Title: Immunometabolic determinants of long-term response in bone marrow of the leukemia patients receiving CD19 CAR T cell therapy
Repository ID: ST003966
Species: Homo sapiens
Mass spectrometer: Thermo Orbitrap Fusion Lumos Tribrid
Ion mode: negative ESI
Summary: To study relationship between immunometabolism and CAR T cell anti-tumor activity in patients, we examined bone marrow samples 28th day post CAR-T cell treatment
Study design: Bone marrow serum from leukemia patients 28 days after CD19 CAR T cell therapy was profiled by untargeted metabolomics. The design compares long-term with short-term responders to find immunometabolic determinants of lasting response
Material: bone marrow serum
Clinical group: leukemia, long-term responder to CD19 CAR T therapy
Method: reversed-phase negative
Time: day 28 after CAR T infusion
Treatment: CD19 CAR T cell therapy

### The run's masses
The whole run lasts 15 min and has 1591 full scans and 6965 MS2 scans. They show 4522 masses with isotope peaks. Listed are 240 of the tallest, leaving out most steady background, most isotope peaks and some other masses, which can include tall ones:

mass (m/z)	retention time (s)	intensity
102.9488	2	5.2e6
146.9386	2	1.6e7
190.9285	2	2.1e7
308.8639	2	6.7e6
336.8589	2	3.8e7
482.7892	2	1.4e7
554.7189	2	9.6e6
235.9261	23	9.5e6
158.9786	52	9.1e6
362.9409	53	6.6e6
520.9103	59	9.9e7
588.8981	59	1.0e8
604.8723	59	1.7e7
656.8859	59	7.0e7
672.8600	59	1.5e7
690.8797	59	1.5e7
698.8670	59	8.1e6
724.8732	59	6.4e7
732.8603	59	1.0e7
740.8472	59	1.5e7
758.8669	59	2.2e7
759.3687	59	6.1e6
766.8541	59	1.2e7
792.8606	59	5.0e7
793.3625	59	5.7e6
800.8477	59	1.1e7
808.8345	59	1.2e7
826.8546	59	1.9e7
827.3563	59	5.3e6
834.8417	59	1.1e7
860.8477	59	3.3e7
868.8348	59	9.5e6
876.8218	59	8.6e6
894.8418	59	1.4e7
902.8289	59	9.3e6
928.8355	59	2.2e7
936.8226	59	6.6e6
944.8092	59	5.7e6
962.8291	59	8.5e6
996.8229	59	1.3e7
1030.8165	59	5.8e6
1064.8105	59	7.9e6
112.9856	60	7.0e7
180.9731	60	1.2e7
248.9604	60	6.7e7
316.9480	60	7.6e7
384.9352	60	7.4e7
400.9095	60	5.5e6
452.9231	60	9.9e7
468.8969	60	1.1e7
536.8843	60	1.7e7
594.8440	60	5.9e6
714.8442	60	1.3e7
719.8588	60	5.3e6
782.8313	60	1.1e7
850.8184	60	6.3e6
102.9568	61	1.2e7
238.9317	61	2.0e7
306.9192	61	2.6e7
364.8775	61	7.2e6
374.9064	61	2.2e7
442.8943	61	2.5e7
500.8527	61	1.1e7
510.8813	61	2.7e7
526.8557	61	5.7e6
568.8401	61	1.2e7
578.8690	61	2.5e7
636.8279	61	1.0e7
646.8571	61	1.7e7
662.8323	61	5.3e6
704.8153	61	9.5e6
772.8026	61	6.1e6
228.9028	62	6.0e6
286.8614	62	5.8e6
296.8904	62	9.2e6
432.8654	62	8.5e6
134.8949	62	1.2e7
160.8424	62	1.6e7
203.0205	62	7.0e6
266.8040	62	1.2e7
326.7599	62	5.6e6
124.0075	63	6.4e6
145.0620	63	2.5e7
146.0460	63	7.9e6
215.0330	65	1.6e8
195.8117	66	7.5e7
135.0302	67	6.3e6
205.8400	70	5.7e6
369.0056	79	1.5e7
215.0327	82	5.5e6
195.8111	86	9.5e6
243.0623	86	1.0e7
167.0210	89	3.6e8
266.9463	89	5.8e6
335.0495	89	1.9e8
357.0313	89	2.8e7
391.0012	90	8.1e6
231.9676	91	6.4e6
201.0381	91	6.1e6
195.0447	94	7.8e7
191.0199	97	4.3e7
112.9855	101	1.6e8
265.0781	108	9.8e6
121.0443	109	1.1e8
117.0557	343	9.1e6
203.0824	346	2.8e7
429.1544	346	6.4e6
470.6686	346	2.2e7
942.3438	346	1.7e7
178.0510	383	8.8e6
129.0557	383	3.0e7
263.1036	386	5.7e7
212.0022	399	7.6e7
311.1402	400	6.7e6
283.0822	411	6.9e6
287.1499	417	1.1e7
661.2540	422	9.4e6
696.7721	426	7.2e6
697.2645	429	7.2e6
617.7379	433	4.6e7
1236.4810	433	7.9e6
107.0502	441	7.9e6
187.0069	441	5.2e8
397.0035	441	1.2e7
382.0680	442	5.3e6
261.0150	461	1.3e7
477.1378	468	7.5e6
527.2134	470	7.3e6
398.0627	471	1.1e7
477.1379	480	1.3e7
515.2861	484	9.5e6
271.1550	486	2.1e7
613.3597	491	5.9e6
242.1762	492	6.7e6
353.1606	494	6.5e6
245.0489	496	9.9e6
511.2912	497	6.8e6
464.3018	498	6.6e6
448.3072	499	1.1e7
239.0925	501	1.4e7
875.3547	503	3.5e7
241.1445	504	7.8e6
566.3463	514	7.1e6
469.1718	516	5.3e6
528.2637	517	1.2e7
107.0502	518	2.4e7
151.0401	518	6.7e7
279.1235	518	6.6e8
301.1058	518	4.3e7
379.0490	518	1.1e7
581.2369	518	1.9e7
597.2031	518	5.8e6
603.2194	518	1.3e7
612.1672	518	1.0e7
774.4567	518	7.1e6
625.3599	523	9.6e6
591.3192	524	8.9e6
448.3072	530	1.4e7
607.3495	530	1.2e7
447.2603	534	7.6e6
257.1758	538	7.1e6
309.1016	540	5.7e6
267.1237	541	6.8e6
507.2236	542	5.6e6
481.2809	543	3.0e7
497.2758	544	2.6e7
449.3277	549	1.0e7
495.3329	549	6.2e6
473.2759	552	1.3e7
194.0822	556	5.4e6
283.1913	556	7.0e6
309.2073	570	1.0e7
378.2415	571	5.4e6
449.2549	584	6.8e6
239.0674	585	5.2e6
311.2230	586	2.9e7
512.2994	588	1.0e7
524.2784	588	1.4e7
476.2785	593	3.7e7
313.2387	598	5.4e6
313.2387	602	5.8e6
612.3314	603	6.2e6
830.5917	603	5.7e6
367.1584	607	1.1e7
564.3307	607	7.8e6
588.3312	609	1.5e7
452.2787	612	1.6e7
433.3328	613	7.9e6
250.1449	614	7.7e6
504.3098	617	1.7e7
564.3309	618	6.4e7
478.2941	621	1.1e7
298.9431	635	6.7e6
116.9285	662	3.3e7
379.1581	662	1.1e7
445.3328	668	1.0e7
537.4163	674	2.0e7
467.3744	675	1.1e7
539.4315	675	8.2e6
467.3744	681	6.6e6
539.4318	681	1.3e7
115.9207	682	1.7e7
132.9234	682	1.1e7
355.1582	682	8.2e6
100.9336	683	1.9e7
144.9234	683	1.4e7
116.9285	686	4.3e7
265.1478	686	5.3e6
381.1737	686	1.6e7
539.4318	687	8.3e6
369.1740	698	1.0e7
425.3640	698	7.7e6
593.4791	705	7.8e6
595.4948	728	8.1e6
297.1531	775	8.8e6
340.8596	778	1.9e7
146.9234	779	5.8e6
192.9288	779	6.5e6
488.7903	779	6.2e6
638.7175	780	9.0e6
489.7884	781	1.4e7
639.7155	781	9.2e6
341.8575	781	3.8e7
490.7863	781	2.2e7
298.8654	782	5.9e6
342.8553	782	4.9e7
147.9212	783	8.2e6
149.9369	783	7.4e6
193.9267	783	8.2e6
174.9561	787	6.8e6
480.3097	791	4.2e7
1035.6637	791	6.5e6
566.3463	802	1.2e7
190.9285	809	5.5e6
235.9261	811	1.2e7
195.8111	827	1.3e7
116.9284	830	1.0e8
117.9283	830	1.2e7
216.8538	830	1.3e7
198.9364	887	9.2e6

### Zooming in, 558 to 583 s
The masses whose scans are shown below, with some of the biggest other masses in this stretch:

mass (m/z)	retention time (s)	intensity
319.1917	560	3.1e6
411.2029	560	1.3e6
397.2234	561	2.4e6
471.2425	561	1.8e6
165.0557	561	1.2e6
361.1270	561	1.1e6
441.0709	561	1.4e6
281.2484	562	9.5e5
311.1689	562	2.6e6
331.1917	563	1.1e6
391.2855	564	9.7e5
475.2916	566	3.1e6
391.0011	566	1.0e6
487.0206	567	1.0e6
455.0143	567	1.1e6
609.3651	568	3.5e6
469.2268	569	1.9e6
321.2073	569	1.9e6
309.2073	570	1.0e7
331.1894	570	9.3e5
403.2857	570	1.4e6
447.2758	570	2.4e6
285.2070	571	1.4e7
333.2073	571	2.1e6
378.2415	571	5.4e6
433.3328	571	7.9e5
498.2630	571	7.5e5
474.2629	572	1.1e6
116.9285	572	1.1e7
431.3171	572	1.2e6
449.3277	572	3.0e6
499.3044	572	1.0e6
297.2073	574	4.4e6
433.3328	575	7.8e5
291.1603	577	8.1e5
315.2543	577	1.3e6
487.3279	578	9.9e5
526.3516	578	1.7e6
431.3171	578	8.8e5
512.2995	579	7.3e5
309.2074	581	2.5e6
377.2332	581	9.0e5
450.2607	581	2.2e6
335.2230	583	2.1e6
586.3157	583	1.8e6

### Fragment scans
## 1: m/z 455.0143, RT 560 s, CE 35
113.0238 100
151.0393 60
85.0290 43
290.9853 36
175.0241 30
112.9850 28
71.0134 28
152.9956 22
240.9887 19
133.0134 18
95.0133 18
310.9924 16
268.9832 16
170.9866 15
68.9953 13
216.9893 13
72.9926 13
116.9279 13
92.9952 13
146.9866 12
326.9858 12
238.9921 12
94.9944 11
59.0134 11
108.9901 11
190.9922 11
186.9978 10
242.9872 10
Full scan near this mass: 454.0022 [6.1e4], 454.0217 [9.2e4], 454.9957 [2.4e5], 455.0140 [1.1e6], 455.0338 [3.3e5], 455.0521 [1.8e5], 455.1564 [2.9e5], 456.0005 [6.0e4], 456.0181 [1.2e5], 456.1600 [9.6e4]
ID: Formula: undetermined. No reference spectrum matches.

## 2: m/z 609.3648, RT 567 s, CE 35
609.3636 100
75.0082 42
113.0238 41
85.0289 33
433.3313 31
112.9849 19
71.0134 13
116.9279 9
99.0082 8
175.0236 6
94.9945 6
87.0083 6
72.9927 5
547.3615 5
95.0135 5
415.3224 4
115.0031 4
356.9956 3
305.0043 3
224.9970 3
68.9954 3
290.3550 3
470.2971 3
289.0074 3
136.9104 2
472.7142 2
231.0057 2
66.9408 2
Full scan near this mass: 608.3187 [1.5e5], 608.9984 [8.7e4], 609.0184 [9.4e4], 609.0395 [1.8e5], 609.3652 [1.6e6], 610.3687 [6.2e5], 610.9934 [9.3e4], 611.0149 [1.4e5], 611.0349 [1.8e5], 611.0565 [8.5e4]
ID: Ion C33H53O10-, likely [M-H]- of C33H54O10; structure open. Likely class: Steroids and steroid derivatives.
Possible structures for C33H54O10 [M-H]- (probability):
- CCC1C(O)C2C3CCC(C(C)CCC(=O)O)C3(C)CCC2C2(C)CCC(OC3OC(C(=O)O)C(O)C(O)C3O)CC12C, p=0.19
- CC(CCCC(C)C1CCC2C3C(O)CC4CC(OC5OC(C(=O)O)C(O)C(O)C5O)CCC4(C)C3CCC12C)C(=O)O (in silico), p=0.05
- none of these, p=0.76
Fragment ions:
- 71.0134 C3H3O2-
- 72.9927 C2HO3-
- 75.0082 C2H3O3-
- 85.0289 C4H5O2-
- 87.0083 C3H3O3-
- 95.0135 C5H3O2-
- 99.0082 C4H3O3-
- 113.0238 C5H5O3-
- 115.0031 C4H3O4-
- 175.0236 C6H7O6-
- 433.3313 C27H45O4-
- 547.3615 C32H51O7- (loss of CH2O3)
- 609.3636 C33H53O10- precursor

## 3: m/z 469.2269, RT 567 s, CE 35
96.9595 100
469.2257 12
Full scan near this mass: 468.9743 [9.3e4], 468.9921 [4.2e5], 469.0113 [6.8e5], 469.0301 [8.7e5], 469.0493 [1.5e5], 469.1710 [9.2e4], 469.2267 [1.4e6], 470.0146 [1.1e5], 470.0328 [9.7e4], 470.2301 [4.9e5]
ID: Tentative composition C24H37O7S-. The spectrum may be mixed.
Fragment ions:
- 96.9595 HO4S-
- 469.2257 C24H37O7S- precursor

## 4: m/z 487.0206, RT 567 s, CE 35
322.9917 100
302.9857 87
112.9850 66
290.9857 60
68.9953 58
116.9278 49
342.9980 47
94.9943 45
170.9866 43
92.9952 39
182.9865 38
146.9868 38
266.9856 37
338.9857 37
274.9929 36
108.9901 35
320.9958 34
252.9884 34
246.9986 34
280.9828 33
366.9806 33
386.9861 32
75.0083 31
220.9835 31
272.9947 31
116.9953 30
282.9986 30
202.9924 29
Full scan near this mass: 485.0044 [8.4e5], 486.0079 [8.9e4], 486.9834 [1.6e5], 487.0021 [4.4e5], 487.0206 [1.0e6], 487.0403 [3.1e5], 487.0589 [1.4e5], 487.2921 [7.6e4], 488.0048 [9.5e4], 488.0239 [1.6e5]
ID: Formula: undetermined. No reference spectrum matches. The spectrum may be mixed.

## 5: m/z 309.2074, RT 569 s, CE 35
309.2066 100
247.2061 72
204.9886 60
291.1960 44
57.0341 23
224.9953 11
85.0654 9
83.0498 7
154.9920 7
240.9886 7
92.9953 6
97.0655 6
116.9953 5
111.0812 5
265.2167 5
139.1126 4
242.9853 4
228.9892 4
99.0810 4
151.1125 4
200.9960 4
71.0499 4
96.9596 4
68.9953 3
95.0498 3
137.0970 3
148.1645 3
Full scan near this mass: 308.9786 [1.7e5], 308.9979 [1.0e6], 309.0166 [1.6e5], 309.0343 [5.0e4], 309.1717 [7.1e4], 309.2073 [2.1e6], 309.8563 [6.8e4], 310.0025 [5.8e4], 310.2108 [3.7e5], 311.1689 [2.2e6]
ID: Ion C18H29O4-, likely [M-H]- of C18H30O4; structure open. Likely class: Fatty Acyls.
Fragment ions:
- 57.0341 C3H5O-
- 71.0499 C4H7O-
- 83.0498 C5H7O-
- 85.0654 C5H9O-
- 95.0498 C6H7O-
- 97.0655 C6H9O-
- 99.0810 C6H11O-
- 111.0812 C7H11O-
- 137.0970 C9H13O-
- 139.1126 C9H15O-
- 151.1125 C10H15O-
- 247.2061 C17H27O- (loss of CH2O3)
- 265.2167 C17H29O2- (loss of CO2)
- 291.1960 C18H27O3- (loss of H2O)
- 309.2066 C18H29O4- precursor

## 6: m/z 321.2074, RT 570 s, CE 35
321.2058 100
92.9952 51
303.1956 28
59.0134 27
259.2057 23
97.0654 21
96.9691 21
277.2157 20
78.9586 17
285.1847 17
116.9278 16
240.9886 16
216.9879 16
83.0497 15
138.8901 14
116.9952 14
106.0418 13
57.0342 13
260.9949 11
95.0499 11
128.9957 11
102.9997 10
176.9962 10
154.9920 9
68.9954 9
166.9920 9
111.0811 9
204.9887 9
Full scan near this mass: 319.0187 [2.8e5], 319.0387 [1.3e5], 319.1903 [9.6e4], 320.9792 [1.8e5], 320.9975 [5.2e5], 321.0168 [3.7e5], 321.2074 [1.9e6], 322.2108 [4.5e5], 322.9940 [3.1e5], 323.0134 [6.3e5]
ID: The ion is C19H29O4-.

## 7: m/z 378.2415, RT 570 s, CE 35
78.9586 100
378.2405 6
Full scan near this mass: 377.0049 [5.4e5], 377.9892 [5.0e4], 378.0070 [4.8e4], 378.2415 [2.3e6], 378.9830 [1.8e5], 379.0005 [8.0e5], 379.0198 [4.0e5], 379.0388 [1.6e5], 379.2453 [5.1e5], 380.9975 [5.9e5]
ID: Probably SPBP 18:1;O2, C18H38NO5P, as [M-H]-.
Fragment ions:
- 78.9586 O3P-
- 378.2405 C18H37NO5P- precursor

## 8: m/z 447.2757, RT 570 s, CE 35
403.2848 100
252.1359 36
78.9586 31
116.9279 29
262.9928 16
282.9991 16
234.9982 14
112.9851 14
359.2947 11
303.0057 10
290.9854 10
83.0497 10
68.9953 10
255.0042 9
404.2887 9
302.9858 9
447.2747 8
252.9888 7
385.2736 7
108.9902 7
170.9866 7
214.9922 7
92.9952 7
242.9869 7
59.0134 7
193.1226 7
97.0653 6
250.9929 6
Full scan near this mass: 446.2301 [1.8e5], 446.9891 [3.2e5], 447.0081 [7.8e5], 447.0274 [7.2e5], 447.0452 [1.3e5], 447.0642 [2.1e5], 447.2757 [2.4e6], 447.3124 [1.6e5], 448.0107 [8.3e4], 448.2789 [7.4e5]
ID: Ion C26H39O6-, likely [M-H]- of C26H40O6; structure open.

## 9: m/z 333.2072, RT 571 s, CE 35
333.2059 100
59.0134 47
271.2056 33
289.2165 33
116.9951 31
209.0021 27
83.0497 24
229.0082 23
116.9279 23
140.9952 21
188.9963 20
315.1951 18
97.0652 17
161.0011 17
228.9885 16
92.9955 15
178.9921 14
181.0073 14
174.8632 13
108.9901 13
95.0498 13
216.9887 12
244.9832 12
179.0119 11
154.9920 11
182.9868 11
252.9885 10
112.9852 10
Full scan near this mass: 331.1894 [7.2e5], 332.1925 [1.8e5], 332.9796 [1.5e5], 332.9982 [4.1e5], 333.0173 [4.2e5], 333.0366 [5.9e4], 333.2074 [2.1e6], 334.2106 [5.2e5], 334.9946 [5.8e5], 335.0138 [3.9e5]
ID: Ion C20H29O4-, likely [M-H]- of C20H30O4; structure open. Much of the strong signal is not assigned to this ion.

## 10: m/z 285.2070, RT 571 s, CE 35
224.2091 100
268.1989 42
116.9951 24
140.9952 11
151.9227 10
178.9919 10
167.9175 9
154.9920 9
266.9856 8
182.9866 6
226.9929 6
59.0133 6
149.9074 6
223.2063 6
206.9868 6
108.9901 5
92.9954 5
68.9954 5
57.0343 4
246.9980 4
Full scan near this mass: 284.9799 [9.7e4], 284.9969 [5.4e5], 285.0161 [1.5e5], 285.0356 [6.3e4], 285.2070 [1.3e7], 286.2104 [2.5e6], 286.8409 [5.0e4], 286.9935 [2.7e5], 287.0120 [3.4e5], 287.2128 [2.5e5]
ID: Tentative composition C16H29O4-. Much of the strong signal is not assigned to this ion.

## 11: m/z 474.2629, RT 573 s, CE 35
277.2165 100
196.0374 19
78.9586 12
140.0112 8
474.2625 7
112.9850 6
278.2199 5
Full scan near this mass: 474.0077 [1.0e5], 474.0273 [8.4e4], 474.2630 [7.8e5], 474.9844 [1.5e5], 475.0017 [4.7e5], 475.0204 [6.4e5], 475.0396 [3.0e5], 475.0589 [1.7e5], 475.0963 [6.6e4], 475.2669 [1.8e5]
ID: Ion C23H41NO7P-, likely [M-H]- of C23H42NO7P; structure open. Likely class: Glycerophospholipids. The spectrum may be mixed.
Fragment ions:
- 78.9586 O3P-
- 140.0112 C2H7NO4P-
- 196.0374 C5H11NO5P-
- 277.2165 C18H29O2-
- 474.2625 C23H41NO7P- precursor

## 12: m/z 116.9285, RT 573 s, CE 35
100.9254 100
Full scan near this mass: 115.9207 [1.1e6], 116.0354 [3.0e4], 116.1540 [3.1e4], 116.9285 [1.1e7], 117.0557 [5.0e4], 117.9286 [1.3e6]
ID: Likely inorganic or metal-containing ion.

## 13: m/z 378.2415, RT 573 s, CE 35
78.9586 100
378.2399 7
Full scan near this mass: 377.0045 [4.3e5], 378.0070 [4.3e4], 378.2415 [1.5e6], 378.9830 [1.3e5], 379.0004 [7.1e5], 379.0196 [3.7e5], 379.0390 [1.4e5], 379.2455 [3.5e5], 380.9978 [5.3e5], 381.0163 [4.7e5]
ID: Probably SPBP 18:1;O2, C18H38NO5P, as [M-H]-.
Fragment ions:
- 78.9586 O3P-
- 378.2399 C18H37NO5P- precursor

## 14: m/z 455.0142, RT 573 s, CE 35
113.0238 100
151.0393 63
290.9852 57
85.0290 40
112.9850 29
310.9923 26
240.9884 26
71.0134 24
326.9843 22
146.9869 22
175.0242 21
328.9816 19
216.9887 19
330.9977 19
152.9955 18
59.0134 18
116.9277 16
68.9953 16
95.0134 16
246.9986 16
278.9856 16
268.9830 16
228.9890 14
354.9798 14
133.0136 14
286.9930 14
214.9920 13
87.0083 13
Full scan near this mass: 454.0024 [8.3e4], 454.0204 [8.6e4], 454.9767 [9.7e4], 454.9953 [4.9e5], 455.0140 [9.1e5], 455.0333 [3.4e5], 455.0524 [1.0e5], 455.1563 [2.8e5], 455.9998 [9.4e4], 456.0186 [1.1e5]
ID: Formula: undetermined. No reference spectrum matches. The spectrum may be mixed.

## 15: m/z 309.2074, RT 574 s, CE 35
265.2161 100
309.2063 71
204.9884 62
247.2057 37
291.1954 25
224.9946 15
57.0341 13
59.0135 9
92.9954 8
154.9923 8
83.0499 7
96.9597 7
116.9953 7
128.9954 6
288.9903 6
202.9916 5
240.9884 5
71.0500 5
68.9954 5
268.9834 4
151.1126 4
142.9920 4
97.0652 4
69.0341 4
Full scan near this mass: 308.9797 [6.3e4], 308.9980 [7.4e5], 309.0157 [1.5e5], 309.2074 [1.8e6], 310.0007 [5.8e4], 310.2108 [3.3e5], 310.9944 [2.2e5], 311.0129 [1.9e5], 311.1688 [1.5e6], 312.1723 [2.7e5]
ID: Ion C18H29O4-, likely [M-H]- of C18H30O4; structure open. Likely class: Fatty Acyls.
Fragment ions:
- 57.0341 C3H5O-
- 59.0135 C2H3O2-
- 69.0341 C4H5O-
- 71.0500 C4H7O-
- 83.0499 C5H7O-
- 97.0652 C6H9O-
- 151.1126 C10H15O-
- 247.2057 C17H27O- (loss of CH2O3)
- 265.2161 C17H29O2- (loss of CO2)
- 291.1954 C18H27O3- (loss of H2O)
- 309.2063 C18H29O4- precursor

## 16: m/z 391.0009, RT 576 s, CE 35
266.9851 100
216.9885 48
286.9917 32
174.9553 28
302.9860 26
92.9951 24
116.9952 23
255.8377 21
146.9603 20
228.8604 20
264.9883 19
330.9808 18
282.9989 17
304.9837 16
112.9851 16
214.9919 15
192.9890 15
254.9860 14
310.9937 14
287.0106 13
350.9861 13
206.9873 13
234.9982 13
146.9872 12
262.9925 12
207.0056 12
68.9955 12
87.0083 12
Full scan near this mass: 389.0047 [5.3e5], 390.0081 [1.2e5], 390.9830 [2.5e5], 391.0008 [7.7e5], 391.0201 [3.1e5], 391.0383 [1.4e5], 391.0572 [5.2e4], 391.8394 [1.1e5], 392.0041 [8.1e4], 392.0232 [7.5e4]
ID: Formula: undetermined. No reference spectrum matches.

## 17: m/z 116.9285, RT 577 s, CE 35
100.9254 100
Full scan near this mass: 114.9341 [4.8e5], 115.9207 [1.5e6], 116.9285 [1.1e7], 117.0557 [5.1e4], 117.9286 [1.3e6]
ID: Likely inorganic or metal-containing ion.

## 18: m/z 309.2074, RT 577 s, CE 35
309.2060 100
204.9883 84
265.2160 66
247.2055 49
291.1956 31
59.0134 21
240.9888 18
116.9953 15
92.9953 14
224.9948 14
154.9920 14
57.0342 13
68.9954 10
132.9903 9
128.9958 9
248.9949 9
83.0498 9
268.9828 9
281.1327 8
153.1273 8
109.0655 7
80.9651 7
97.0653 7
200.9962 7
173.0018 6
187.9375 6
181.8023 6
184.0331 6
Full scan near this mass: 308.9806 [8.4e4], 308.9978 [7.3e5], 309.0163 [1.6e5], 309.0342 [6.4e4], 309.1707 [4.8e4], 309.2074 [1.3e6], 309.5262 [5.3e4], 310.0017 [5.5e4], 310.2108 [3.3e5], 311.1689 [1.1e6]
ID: The ion is C18H29O4-.

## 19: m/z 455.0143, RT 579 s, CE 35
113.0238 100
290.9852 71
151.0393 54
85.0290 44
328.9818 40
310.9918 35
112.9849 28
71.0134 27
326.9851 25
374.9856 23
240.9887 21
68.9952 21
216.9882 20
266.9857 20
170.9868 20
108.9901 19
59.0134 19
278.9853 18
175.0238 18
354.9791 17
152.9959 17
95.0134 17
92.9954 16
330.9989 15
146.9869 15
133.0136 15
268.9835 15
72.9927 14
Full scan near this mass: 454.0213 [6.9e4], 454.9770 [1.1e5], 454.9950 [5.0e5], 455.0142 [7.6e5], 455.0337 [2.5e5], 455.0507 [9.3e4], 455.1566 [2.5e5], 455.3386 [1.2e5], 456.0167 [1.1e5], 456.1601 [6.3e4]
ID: Formula: undetermined. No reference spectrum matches. The spectrum may be mixed.

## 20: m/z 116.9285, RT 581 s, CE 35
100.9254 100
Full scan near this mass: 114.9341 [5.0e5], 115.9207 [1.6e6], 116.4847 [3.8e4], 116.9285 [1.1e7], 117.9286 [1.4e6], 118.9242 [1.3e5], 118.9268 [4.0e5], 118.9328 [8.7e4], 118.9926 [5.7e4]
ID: Likely inorganic or metal-containing ion.

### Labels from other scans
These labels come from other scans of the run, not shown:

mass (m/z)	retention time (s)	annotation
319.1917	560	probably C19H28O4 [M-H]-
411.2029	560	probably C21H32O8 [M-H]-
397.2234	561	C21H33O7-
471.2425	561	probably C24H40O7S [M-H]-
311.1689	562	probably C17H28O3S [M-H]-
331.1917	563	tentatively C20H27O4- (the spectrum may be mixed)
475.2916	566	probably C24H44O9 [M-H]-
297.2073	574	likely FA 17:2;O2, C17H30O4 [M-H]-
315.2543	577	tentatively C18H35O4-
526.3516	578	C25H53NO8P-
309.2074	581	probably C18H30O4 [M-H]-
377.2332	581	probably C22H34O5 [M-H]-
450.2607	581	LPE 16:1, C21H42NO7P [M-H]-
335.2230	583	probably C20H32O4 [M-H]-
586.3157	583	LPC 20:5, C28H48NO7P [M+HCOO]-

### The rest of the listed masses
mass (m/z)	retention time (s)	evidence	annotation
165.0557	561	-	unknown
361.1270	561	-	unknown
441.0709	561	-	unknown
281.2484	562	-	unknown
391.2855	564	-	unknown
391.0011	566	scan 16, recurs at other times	unknown (perhaps background, or a peak's tail)
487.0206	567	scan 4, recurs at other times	unknown (perhaps background, or a peak's tail)
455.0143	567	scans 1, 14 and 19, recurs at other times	unknown (perhaps background, or a peak's tail)
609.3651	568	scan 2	probably C33H54O10 [M-H]-
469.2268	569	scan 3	tentatively C24H37O7S- (the spectrum may be mixed)
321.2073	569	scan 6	probably C19H29O4-
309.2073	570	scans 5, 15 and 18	probably C18H30O4 [M-H]-
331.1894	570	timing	probably [M+Na-2H]- of the molecule that gives 309.2073 (C18H30O4)
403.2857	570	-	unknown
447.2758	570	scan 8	probably C26H40O6 [M-H]-
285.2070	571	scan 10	tentatively C16H29O4- (the spectrum may be mixed)
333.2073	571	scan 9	probably C20H30O4 [M-H]- (the spectrum may be mixed)
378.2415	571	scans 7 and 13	likely SPBP 18:1;O2, C18H38NO5P [M-H]-
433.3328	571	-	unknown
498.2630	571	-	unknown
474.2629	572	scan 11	probably C23H42NO7P [M-H]- (the spectrum may be mixed)
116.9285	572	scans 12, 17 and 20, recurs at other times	probably an inorganic or metal-containing ion (perhaps background, or a peak's tail)
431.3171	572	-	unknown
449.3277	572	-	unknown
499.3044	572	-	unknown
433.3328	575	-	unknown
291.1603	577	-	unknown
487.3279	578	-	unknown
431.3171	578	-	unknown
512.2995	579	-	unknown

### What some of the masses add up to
- At 570 s, 2 masses probably come from one molecule, C18H30O4: 309.2073 [M-H]- and 331.1894 [M+Na-2H]-.